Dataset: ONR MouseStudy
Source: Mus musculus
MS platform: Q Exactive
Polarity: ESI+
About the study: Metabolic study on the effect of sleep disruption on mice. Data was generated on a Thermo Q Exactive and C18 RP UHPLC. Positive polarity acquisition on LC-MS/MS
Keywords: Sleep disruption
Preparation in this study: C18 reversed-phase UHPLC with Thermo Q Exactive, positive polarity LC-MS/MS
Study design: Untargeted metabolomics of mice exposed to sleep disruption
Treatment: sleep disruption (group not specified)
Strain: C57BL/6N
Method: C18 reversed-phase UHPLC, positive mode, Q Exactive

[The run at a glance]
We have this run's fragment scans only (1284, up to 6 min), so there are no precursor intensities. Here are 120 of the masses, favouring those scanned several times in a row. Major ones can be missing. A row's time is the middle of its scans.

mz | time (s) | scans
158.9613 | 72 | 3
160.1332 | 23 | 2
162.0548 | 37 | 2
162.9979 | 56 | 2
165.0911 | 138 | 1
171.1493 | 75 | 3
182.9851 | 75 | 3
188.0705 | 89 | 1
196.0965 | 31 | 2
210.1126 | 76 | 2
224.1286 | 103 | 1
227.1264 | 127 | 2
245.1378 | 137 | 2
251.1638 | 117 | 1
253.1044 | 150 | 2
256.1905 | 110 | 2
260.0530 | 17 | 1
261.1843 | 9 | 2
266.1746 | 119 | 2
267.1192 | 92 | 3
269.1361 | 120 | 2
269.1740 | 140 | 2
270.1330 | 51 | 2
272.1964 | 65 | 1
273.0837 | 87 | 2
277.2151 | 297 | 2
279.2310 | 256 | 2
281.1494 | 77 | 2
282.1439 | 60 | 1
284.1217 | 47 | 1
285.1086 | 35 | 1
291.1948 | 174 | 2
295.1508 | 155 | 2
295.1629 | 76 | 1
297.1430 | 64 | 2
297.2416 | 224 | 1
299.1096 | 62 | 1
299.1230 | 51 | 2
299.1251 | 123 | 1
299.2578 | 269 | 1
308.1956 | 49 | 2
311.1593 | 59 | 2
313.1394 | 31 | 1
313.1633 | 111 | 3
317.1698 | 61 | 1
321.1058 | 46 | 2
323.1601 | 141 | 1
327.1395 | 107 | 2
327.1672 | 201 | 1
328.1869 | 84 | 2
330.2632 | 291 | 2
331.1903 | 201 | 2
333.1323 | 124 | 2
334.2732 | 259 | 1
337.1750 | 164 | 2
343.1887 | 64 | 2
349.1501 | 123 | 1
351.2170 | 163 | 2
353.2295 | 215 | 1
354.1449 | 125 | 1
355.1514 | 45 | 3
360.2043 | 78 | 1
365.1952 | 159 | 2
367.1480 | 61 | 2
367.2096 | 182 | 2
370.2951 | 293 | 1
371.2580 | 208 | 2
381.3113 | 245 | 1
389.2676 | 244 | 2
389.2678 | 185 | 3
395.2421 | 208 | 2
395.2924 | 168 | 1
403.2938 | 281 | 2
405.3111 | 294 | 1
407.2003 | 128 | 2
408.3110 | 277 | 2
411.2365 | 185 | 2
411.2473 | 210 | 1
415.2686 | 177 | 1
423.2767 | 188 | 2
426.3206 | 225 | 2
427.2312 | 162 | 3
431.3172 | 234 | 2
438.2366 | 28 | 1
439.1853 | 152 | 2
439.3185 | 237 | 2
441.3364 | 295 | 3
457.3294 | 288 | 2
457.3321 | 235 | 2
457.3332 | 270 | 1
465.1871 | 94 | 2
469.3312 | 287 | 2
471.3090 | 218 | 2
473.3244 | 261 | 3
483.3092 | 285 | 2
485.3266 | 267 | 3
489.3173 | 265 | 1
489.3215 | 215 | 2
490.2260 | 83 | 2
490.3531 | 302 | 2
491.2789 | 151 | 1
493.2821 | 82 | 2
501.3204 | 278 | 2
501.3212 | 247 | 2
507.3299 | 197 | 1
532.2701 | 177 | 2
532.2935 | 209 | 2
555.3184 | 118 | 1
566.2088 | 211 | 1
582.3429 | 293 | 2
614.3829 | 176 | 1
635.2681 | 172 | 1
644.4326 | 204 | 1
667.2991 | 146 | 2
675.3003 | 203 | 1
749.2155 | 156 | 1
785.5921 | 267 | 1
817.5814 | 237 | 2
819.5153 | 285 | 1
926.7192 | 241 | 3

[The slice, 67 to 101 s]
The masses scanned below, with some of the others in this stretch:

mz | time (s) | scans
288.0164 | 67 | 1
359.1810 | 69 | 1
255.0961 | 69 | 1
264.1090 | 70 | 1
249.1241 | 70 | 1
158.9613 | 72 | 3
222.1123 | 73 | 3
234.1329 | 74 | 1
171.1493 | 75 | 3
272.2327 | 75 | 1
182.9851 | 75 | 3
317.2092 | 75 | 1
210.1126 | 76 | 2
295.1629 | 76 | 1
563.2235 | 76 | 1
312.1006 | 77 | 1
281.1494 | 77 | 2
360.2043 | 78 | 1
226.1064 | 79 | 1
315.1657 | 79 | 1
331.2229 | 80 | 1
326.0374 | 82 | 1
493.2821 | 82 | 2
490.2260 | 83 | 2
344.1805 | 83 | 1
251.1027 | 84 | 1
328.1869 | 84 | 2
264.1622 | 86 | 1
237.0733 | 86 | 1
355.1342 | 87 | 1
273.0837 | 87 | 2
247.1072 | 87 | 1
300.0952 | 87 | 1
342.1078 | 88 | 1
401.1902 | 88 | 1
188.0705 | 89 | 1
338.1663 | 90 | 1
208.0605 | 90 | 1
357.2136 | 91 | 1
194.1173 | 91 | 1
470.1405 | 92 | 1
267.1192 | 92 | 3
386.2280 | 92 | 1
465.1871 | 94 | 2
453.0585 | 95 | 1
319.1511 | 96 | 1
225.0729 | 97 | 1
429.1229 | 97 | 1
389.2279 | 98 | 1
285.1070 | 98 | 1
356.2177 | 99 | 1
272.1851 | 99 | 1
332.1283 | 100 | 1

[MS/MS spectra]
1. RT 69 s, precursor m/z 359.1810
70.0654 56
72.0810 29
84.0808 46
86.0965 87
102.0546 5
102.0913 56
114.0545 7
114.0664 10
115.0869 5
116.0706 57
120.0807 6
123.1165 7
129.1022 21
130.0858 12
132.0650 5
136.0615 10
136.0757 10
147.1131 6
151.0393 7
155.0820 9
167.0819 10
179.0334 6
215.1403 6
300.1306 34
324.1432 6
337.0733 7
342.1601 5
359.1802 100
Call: By mass alone: 132.0650 C5H10NO3+, 123.1165 C9H15+, 120.0807 C8H10N+, 116.0706 C5H10NO2+, 115.0869 C5H11N2O+, 114.0545 C5H8NO2+, 102.0546 C4H8NO2+, 86.0965 C5H12N+, 84.0808 C5H10N+, 72.0810 C4H10N+, 70.0654 C4H8N+. Possible markers: 86.0965 (leucine or isoleucine immonium), 84.0808 (lysine or pipecolate immonium), 70.0654 (proline immonium). Formula candidates: C16H27N2O7+ 0.31. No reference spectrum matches.

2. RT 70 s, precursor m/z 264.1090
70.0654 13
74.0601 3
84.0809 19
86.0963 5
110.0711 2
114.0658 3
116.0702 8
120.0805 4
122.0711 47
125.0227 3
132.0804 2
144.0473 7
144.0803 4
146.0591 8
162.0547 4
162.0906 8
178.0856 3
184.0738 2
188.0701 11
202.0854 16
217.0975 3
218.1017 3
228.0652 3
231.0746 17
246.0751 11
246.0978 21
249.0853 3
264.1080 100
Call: Best ion formula, uncertain: C11H14N5O3+. (p = 0.58).
Annotated peaks: m/z 70.0654 C4H8N+ (loss of C7H6N4O3); m/z 74.0601 C3H8NO+ (loss of C8H6N4O2); m/z 84.0809 C5H10N+ (loss of C6H4N4O3); m/z 110.0711 C5H8N3+ (loss of C6H6N2O3); m/z 114.0658 C4H8N3O+ (loss of C7H6N2O2); m/z 116.0702 C5H10NO2+ (loss of C6H4N4O); m/z 120.0805 C8H10N+ (loss of C3H4N4O3); m/z 122.0711 C6H8N3+ (loss of C5H6N2O3); m/z 125.0227 C6H5O3+ (loss of C5H9N5); m/z 132.0804 C9H10N+ (loss of C2H4N4O3); m/z 146.0591 C9H8NO+ (loss of C2H6N4O2); m/z 162.0547 C9H8NO2+ (loss of C2H6N4O); m/z 202.0854 C10H10N4O+•; m/z 231.0746 C10H9N5O2+•; m/z 246.0751 C11H10N4O3+•; m/z 246.0978 C11H12N5O2+ (loss of H2O); m/z 264.1080 precursor

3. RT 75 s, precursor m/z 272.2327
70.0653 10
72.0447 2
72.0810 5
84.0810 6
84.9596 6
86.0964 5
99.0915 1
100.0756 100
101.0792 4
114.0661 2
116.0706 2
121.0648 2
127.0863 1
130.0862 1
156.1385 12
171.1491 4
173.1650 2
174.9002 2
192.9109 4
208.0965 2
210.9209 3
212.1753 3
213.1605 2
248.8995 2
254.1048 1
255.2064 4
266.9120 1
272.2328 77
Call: Ion C14H30N3O2+, likely [M+H]+ of C14H29N3O2; structure open. (p = 0.89).
Annotated peaks: m/z 70.0653 C4H8N+; m/z 72.0810 C4H10N+; m/z 84.0810 C5H10N+ (loss of C9H20N2O2); m/z 86.0964 C5H12N+ (loss of C9H18N2O2); m/z 100.0756 C5H10NO+ (loss of C9H20N2O); m/z 156.1385 C9H18NO+ (loss of C5H12N2O); m/z 171.1491 C9H19N2O+ (loss of C5H11NO); m/z 272.2328 precursor

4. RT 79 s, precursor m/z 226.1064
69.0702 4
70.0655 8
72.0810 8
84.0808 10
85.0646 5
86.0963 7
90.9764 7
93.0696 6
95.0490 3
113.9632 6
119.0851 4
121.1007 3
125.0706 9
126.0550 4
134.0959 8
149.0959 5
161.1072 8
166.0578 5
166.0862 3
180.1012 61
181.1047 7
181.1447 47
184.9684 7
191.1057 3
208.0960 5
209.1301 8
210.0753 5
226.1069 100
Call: Ion C11H16NO4+, likely [M+H]+ of C11H15NO4; structure open. (p = 0.96).
Annotated peaks: m/z 69.0702 C5H9+ (loss of C6H7NO4); m/z 70.0655 C4H8N+ (loss of C7H8O4); m/z 72.0810 C4H10N+ (loss of C7H6O4); m/z 84.0808 C5H10N+ (loss of C6H6O4); m/z 85.0646 C5H9O+ (loss of C6H7NO3); m/z 86.0963 C5H12N+ (loss of C6H4O4); m/z 93.0696 C7H9+ (loss of C4H7NO4); m/z 95.0490 C6H7O+ (loss of C5H9NO3); m/z 119.0851 C9H11+ (loss of C2H5NO4); m/z 126.0550 C6H8NO2+ (loss of C5H8O2); m/z 134.0959 C9H12N+ (loss of C2H4O4); m/z 149.0959 C10H13O+ (loss of CH3NO3); m/z 166.0862 C9H12NO2+ (loss of C2H4O2); m/z 180.1012 C10H14NO2+ (loss of CH2O2); m/z 208.0960 C11H14NO3+ (loss of H2O); m/z 210.0753 C10H12NO4+ (loss of CH4); m/z 226.1069 precursor

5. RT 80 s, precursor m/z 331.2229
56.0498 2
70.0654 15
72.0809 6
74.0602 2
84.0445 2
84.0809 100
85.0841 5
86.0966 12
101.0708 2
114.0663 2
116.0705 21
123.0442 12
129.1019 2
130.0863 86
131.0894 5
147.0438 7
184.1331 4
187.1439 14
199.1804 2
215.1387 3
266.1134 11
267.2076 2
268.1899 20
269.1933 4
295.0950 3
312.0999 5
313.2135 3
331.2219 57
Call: Ion C16H31N2O5+, likely [M+H]+ of C16H30N2O5; structure open. (p = 0.93). Class: Carboxylic acids and derivatives.
Possible structures for C16H30N2O5 [M+H]+ (probability): NC(CCCCNC(=O)CCCCCCCCC(=O)O)C(=O)O (in silico): 0.12; NCCCCC(NC(=O)CCCCCCCCC(=O)O)C(=O)O (in silico): 0.07; none of these: 0.81
Annotated peaks: m/z 70.0654 C4H8N+; m/z 72.0809 C4H10N+; m/z 84.0809 C5H10N+; m/z 86.0966 C5H12N+; m/z 116.0705 C5H10NO2+; m/z 123.0442 C7H7O2+; m/z 130.0863 C6H12NO2+; m/z 147.0438 C9H7O2+; m/z 184.1331 C10H18NO2+ (loss of C6H13NO3); m/z 187.1439 C9H19N2O2+ (loss of C7H12O3); m/z 268.1899 C15H26NO3+ (loss of CH5NO2); m/z 331.2219 precursor

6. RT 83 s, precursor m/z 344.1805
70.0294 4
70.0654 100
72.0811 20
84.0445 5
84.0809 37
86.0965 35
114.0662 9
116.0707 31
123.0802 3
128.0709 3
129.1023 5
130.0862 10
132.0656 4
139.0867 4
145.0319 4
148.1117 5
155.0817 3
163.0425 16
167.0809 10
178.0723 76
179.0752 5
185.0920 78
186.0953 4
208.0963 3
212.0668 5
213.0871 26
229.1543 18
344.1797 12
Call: Ion C15H26N3O6+, likely [M+H]+ of C15H25N3O6; structure open. (p = 0.94).
Possible structures for C15H25N3O6 [M+H]+ (probability): Asp-Pro-Ile, CCC(C)C(NC(=O)C1CCCN1C(=O)C(N)CC(=O)O)C(=O)O: 0.10; none of these: 0.90
Annotated peaks: m/z 70.0654 C4H8N+; m/z 72.0811 C4H10N+; m/z 84.0445 C4H6NO+; m/z 84.0809 C5H10N+; m/z 86.0965 C5H12N+; m/z 114.0662 C4H8N3O+; m/z 116.0707 C5H10NO2+; m/z 129.1023 C6H13N2O+; m/z 130.0862 C6H12NO2+; m/z 132.0656 C5H10NO3+; m/z 148.1117 C10H14N+ (loss of C5H12N2O6); m/z 167.0809 C8H11N2O2+ (loss of C7H15NO4); m/z 185.0920 C8H13N2O3+ (loss of C7H13NO3); m/z 212.0668 C8H10N3O4+ (loss of C7H16O2); m/z 213.0871 C9H13N2O4+ (loss of C6H13NO2); m/z 229.1543 C11H21N2O3+ (loss of C4H5NO3); m/z 344.1797 precursor

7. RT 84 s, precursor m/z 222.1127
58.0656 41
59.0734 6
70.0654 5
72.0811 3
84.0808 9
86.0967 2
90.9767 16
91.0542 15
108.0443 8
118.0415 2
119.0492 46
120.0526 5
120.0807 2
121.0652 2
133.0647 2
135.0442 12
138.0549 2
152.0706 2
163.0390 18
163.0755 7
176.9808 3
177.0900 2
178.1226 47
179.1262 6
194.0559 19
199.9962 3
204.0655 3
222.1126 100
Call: Composition C12H16NO3+; not identified further. (p = 1.00).
Possible structures for C12H16NO3 [M]+ (probability): C[N+](C)(C)CC(=O)c1ccc(C(=O)O)cc1 (in silico): 0.09; C[N+](C)(C)C(C(=O)O)C(=O)c1ccccc1 (in silico): 0.07; none of these: 0.84
Annotated peaks: m/z 58.0656 C3H8N+ (loss of C9H8O3); m/z 70.0654 C4H8N+ (loss of C8H8O3); m/z 72.0811 C4H10N+ (loss of C8H6O3); m/z 84.0808 C5H10N+ (loss of C7H6O3); m/z 86.0967 C5H12N+ (loss of C7H4O3); m/z 91.0542 C7H7+ (loss of C5H9NO3); m/z 108.0443 C6H6NO+ (loss of C6H10O2); m/z 119.0492 C8H7O+ (loss of C4H9NO2); m/z 120.0807 C8H10N+ (loss of C4H6O3); m/z 121.0652 C8H9O+ (loss of C4H7NO2); m/z 133.0647 C9H9O+ (loss of C3H7NO2); m/z 135.0442 C8H7O2+ (loss of C4H9NO); m/z 138.0549 C7H8NO2+ (loss of C5H8O); m/z 152.0706 C8H10NO2+ (loss of C4H6O); m/z 163.0390 C9H7O3+ (loss of C3H9N); m/z 163.0755 C10H11O2+ (loss of C2H5NO); m/z 177.0900 C11H13O2+ (loss of CH3NO); m/z 178.1226 C11H16NO+ (loss of CO2); m/z 222.1126 precursor

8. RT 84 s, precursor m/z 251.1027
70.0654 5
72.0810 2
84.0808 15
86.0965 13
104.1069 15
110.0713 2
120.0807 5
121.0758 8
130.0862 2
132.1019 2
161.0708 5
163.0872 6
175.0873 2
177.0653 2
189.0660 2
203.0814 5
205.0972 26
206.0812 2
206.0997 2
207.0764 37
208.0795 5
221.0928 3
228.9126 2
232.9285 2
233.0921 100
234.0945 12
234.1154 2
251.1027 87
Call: Composition C12H15N2O4+; not identified further. (p = 0.96).
Annotated peaks: m/z 70.0654 C4H8N+ (loss of C8H7NO4); m/z 84.0808 C5H10N+ (loss of C7H5NO4); m/z 120.0807 C8H10N+ (loss of C4H5NO4); m/z 121.0758 C7H9N2+ (loss of C5H6O4); m/z 161.0708 C9H9N2O+ (loss of C3H6O3); m/z 163.0872 C9H11N2O+ (loss of C3H4O3); m/z 203.0814 C11H11N2O2+ (loss of CH4O2); m/z 205.0972 C11H13N2O2+ (loss of CH2O2); m/z 207.0764 C10H11N2O3+ (loss of C2H4O); m/z 233.0921 C12H13N2O3+ (loss of H2O); m/z 251.1027 precursor

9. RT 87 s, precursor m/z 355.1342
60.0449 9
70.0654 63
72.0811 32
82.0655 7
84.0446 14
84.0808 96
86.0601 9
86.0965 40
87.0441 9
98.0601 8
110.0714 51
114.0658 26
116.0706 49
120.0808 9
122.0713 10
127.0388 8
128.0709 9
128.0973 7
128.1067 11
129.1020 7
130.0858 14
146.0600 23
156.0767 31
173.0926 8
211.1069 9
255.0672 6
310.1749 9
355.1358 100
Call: By mass alone: 120.0808 C8H10N+, 116.0706 C5H10NO2+, 87.0441 C4H7O2+, 86.0965 C5H12N+, 86.0601 C4H8NO+, 84.0808 C5H10N+, 84.0446 C4H6NO+, 82.0655 C5H8N+, 72.0811 C4H10N+, 70.0654 C4H8N+, 60.0449 C2H6NO+. Possible markers: 86.0965 (leucine or isoleucine immonium), 84.0808 (lysine or pipecolate immonium), 70.0654 (proline immonium). No formula scored well. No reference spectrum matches.

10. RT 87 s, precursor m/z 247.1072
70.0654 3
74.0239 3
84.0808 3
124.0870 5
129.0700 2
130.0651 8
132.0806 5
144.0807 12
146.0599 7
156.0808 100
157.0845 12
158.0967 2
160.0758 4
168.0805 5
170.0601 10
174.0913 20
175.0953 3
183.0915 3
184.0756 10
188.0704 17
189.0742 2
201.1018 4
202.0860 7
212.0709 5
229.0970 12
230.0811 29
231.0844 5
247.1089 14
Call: Ion C13H15N2O3+, likely [M+H]+ of C13H14N2O3; structure open. (p = 0.95).
Possible structures for C13H14N2O3 [M+H]+ (probability): O=C(O)C1Cc2c([nH]c3ccccc23)C(CO)N1: 0.43; 2-amino-5-(1H-indol-3-yl)-4-oxopentanoic acid, NC(CC(=O)Cc1c[nH]c2ccccc12)C(=O)O: 0.04; none of these: 0.53
Annotated peaks: m/z 130.0651 C9H8N+ (loss of C4H7NO3); m/z 132.0806 C9H10N+ (loss of C4H5NO3); m/z 144.0807 C10H10N+ (loss of C3H5NO3); m/z 146.0599 C9H8NO+ (loss of C4H7NO2); m/z 156.0808 C11H10N+ (loss of C2H5NO3); m/z 160.0758 C10H10NO+ (loss of C3H5NO2); m/z 168.0805 C12H10N+ (loss of CH5NO3); m/z 170.0601 C11H8NO+ (loss of C2H7NO2); m/z 174.0913 C11H12NO+ (loss of C2H3NO2); m/z 184.0756 C12H10NO+ (loss of CH5NO2); m/z 188.0704 C11H10NO2+ (loss of C2H5NO); m/z 202.0860 C12H12NO2+ (loss of CH3NO); m/z 212.0709 C13H10NO2+ (loss of H2O + NH3); m/z 229.0970 C13H13N2O2+ (loss of H2O); m/z 230.0811 C13H12NO3+ (loss of NH3); m/z 247.1089 precursor

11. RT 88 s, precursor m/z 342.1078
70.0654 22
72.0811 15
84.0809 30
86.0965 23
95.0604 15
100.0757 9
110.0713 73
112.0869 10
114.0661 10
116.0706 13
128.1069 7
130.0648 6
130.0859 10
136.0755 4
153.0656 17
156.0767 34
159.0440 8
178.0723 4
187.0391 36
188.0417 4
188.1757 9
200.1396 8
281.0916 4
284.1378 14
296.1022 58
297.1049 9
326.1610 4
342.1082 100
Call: Ion C17H16N3O5+, likely [M+H]+ of C17H15N3O5; structure open. (p = 0.73).
Annotated peaks: m/z 70.0654 C4H8N+; m/z 84.0809 C5H10N+; m/z 95.0604 C5H7N2+; m/z 100.0757 C5H10NO+; m/z 110.0713 C5H8N3+; m/z 112.0869 C5H10N3+; m/z 114.0661 C4H8N3O+; m/z 116.0706 C5H10NO2+; m/z 130.0648 C9H8N+; m/z 136.0755 C8H10NO+; m/z 153.0656 C7H9N2O2+ (loss of C10H7NO3); m/z 156.0767 C6H10N3O2+ (loss of C11H6O3); m/z 159.0440 C10H7O2+ (loss of C7H9N3O3); m/z 187.0391 C11H7O3+ (loss of C6H9N3O2); m/z 281.0916 C16H13N2O3+ (loss of CH3NO2); m/z 296.1022 C16H14N3O3+ (loss of CH2O2); m/z 342.1082 precursor

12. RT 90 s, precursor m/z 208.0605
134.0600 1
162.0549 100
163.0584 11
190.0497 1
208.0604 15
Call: Ion C10H10NO4+, likely [M+H]+ of C10H9NO4; structure open. (p = 0.97).
Annotated peaks: m/z 162.0549 C9H8NO2+ (loss of CH2O2); m/z 208.0604 precursor

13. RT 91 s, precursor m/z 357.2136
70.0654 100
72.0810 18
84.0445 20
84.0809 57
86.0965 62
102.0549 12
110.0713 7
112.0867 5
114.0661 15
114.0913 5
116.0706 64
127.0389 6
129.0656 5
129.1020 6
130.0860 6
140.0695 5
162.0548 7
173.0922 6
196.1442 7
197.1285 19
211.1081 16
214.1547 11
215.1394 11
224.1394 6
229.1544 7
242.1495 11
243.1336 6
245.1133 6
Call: Ion C16H29N4O5+, likely [M+H]+ of C16H28N4O5; structure open. (p = 0.95). Class: Carboxylic acids and derivatives.
Possible structures for C16H28N4O5 [M+H]+ (probability): Gln-Ile-Pro, CCC(C)C(NC(=O)C(N)CCC(N)=O)C(=O)N1CCCC1C(=O)O: 0.14; Gln-Leu-Pro, CC(C)CC(NC(=O)C(N)CCC(N)=O)C(=O)N1CCCC1C(=O)O: 0.08; none of these: 0.78
Annotated peaks: m/z 70.0654 C4H8N+; m/z 72.0810 C4H10N+; m/z 84.0445 C4H6NO+; m/z 84.0809 C5H10N+; m/z 86.0965 C5H12N+; m/z 102.0549 C4H8NO2+; m/z 110.0713 C5H8N3+; m/z 112.0867 C5H10N3+; m/z 114.0661 C4H8N3O+; m/z 114.0913 C6H12NO+; m/z 116.0706 C5H10NO2+; m/z 127.0389 C6H7O3+; m/z 129.0656 C5H9N2O2+; m/z 129.1020 C6H13N2O+; m/z 130.0860 C6H12NO2+; m/z 162.0548 C9H8NO2+; m/z 173.0922 C7H13N2O3+ (loss of C9H16N2O2); m/z 196.1442 C10H18N3O+ (loss of C6H11NO4); m/z 197.1285 C10H17N2O2+ (loss of C6H12N2O3); m/z 211.1081 C10H15N2O3+ (loss of C6H14N2O2); m/z 214.1547 C10H20N3O2+ (loss of C6H9NO3); m/z 215.1394 C10H19N2O3+ (loss of C6H10N2O2); m/z 224.1394 C11H18N3O2+ (loss of C5H11NO3); m/z 229.1544 C11H21N2O3+ (loss of C5H8N2O2); m/z 242.1495 C11H20N3O3+ (loss of C5H9NO2); m/z 243.1336 C11H19N2O4+ (loss of C5H10N2O); m/z 245.1133 C10H17N2O5+ (loss of C6H12N2)

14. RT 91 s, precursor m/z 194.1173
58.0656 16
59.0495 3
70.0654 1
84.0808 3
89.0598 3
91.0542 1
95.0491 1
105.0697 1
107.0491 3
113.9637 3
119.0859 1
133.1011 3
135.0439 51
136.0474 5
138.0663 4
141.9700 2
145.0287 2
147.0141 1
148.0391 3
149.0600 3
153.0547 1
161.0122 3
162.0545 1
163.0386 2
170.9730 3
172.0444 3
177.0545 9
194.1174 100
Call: Composition C11H16NO2+; not identified further. (p = 1.00).
Annotated peaks: m/z 58.0656 C3H8N+ (loss of C8H8O2); m/z 59.0495 C3H7O+ (loss of C8H9NO); m/z 84.0808 C5H10N+ (loss of C6H6O2); m/z 107.0491 C7H7O+ (loss of C4H9NO); m/z 133.1011 C10H13+ (loss of CH3NO2); m/z 135.0439 C8H7O2+ (loss of C3H9N); m/z 149.0600 C9H9O2+ (loss of C2H7N); m/z 194.1174 precursor

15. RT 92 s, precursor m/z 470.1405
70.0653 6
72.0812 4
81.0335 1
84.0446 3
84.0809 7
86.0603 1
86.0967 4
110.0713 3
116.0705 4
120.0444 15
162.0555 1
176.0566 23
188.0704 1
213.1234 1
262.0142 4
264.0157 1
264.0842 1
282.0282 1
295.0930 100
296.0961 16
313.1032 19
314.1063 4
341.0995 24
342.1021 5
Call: Ion C20H20N7O7+, likely [M+H]+ of C20H19N7O7; structure open. (p = 0.99). Class: Carboxylic acids and derivatives.
Possible structures for C20H19N7O7 [M+H]+ (probability): N=c1nc(O)c2nc(CN(C=O)c3ccc(C(=O)NC(CCC(=O)O)C(=O)O)cc3)cnc2[nH]1: 0.45; none of these: 0.55
Annotated peaks: m/z 70.0653 C4H8N+; m/z 84.0809 C5H10N+; m/z 116.0705 C5H10NO2+; m/z 120.0444 C7H6NO+; m/z 176.0566 C7H6N5O+; m/z 341.0995 C15H13N6O4+ (loss of C5H7NO3)

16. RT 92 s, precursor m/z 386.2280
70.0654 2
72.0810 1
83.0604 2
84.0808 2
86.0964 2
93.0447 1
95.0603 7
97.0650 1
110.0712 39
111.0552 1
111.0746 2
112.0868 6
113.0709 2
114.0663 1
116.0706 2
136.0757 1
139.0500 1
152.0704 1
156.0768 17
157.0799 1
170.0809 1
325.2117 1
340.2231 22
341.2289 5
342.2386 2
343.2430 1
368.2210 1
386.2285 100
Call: Level 3: related to the [M+H]+ ion of a known compound, CCCCCC(C)NC(Cc1cnc[nH]1)C(=O)O, with +C5H8O4 (+132.0423 Da). Likely C18H31N3O6, observed as [M+H]+. The scaffold is a hypothesis.
Annotated peaks: m/z 83.0604 C4H7N2+; m/z 93.0447 C5H5N2+; m/z 95.0603 C5H7N2+; m/z 110.0712 C5H8N3+; m/z 112.0868 C5H10N3+; m/z 156.0768 C6H10N3O2+; m/z 340.2231 C17H30N3O4+ (loss of CH2O2); m/z 342.2386 C17H32N3O4+ (loss of CO2); m/z 386.2285 precursor

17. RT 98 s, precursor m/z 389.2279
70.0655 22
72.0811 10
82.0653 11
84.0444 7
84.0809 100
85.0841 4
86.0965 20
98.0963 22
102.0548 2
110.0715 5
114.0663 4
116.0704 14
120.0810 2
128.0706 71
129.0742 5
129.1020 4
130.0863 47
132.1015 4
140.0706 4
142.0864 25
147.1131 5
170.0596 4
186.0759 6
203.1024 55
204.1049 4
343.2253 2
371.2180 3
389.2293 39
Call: Ion C18H33N2O7+, likely [M+H]+ of C18H32N2O7; structure open. (p = 0.95). Class: Carboxylic acids and derivatives.
Annotated peaks: m/z 70.0655 C4H8N+; m/z 72.0811 C4H10N+; m/z 82.0653 C5H8N+; m/z 84.0444 C4H6NO+; m/z 84.0809 C5H10N+; m/z 86.0965 C5H12N+; m/z 98.0963 C6H12N+; m/z 116.0704 C5H10NO2+; m/z 128.0706 C6H10NO2+; m/z 129.1020 C6H13N2O+; m/z 130.0863 C6H12NO2+; m/z 142.0864 C7H12NO2+; m/z 147.1131 C6H15N2O2+; m/z 186.0759 C8H12NO4+; m/z 203.1024 C8H15N2O4+ (loss of C10H18O3); m/z 389.2293 precursor

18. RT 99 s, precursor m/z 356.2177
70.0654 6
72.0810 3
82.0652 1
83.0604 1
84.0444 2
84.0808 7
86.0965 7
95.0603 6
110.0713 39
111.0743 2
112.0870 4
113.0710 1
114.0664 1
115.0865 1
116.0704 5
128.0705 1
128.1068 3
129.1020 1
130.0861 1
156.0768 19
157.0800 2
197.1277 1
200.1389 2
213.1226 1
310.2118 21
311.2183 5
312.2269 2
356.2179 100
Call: Ion C17H30N3O5+, likely [M+H]+ of C17H29N3O5; structure open. (p = 0.84). Class: Carboxylic acids and derivatives.
Annotated peaks: m/z 70.0654 C4H8N+; m/z 72.0810 C4H10N+; m/z 84.0444 C4H6NO+; m/z 84.0808 C5H10N+; m/z 86.0965 C5H12N+; m/z 95.0603 C5H7N2+; m/z 110.0713 C5H8N3+; m/z 112.0870 C5H10N3+; m/z 116.0704 C5H10NO2+; m/z 128.1068 C7H14NO+; m/z 156.0768 C6H10N3O2+; m/z 200.1389 C9H18N3O2+ (loss of C8H12O3); m/z 310.2118 C16H28N3O3+ (loss of CH2O2); m/z 311.2183 C16H29N3O3+•; m/z 312.2269 C16H30N3O3+ (loss of CO2); m/z 356.2179 precursor

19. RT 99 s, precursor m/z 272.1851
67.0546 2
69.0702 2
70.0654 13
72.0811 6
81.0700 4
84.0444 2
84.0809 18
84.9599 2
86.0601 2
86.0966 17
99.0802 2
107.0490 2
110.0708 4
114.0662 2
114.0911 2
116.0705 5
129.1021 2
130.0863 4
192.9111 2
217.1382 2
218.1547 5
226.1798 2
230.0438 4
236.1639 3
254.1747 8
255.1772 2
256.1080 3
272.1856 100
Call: Composition C14H26NO4+; not identified further. (p = 0.99). Class: Carboxylic acids and derivatives.
Annotated peaks: m/z 67.0546 C5H7+; m/z 69.0702 C5H9+; m/z 70.0654 C4H8N+; m/z 72.0811 C4H10N+; m/z 81.0700 C6H9+ (loss of C8H17NO4); m/z 84.0444 C4H6NO+ (loss of C10H20O3); m/z 84.0809 C5H10N+ (loss of C9H16O4); m/z 86.0601 C4H8NO+ (loss of C10H18O3); m/z 86.0966 C5H12N+ (loss of C9H14O4); m/z 99.0802 C6H11O+ (loss of C8H15NO3); m/z 107.0490 C7H7O+; m/z 114.0911 C6H12NO+ (loss of C8H14O3); m/z 116.0705 C5H10NO2+ (loss of C9H16O2); m/z 130.0863 C6H12NO2+ (loss of C8H14O2); m/z 218.1547 C14H20NO+ (loss of 3 H2O); m/z 226.1798 C13H24NO2+ (loss of CH2O2); m/z 236.1639 C14H22NO2+ (loss of 2 H2O); m/z 254.1747 C14H24NO3+ (loss of H2O); m/z 272.1856 precursor

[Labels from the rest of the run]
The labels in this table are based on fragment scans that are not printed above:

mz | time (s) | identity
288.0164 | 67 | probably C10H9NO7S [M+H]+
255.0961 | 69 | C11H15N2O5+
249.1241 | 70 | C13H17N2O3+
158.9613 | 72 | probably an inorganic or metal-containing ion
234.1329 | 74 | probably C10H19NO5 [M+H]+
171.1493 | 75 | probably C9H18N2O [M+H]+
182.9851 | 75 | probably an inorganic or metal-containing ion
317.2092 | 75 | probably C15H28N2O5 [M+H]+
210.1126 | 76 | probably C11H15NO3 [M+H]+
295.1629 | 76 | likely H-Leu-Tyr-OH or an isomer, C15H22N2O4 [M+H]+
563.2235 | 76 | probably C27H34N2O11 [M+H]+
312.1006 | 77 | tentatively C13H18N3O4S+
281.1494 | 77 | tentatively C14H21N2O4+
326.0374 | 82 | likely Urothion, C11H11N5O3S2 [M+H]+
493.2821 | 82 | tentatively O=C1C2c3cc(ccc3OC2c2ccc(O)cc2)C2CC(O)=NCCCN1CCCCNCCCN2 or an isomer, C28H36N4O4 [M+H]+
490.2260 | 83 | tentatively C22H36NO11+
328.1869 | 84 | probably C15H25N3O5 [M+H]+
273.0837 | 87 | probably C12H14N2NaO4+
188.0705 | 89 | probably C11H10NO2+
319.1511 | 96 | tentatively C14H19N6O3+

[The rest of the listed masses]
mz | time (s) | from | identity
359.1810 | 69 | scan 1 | no label
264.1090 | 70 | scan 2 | tentatively C11H14N5O3+
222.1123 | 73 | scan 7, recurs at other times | C12H16NO3+ (perhaps background, or a peak's tail)
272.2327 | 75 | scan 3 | probably C14H29N3O2 [M+H]+
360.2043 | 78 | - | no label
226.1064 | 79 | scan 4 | probably C11H15NO4 [M+H]+
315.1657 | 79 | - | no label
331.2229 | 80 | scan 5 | probably C16H30N2O5 [M+H]+
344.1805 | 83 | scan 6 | probably C15H25N3O6 [M+H]+
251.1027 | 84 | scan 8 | C12H15N2O4+
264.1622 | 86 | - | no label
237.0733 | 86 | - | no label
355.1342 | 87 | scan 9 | no label
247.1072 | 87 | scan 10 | probably C13H14N2O3 [M+H]+
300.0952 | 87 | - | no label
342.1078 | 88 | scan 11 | probably C17H15N3O5 [M+H]+
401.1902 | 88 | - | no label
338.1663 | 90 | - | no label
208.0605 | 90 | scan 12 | probably C10H9NO4 [M+H]+
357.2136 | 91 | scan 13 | probably C16H28N4O5 [M+H]+
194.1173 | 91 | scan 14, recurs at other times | C11H16NO2+ (perhaps background, or a peak's tail)
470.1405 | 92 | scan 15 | probably C20H19N7O7 [M+H]+
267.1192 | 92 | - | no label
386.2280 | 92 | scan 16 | probably C18H31N3O6 [M+H]+
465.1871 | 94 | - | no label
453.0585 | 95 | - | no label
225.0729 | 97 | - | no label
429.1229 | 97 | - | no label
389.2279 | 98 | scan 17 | probably C18H32N2O7 [M+H]+
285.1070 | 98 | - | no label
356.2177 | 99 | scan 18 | probably C17H29N3O5 [M+H]+
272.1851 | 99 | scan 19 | C14H26NO4+
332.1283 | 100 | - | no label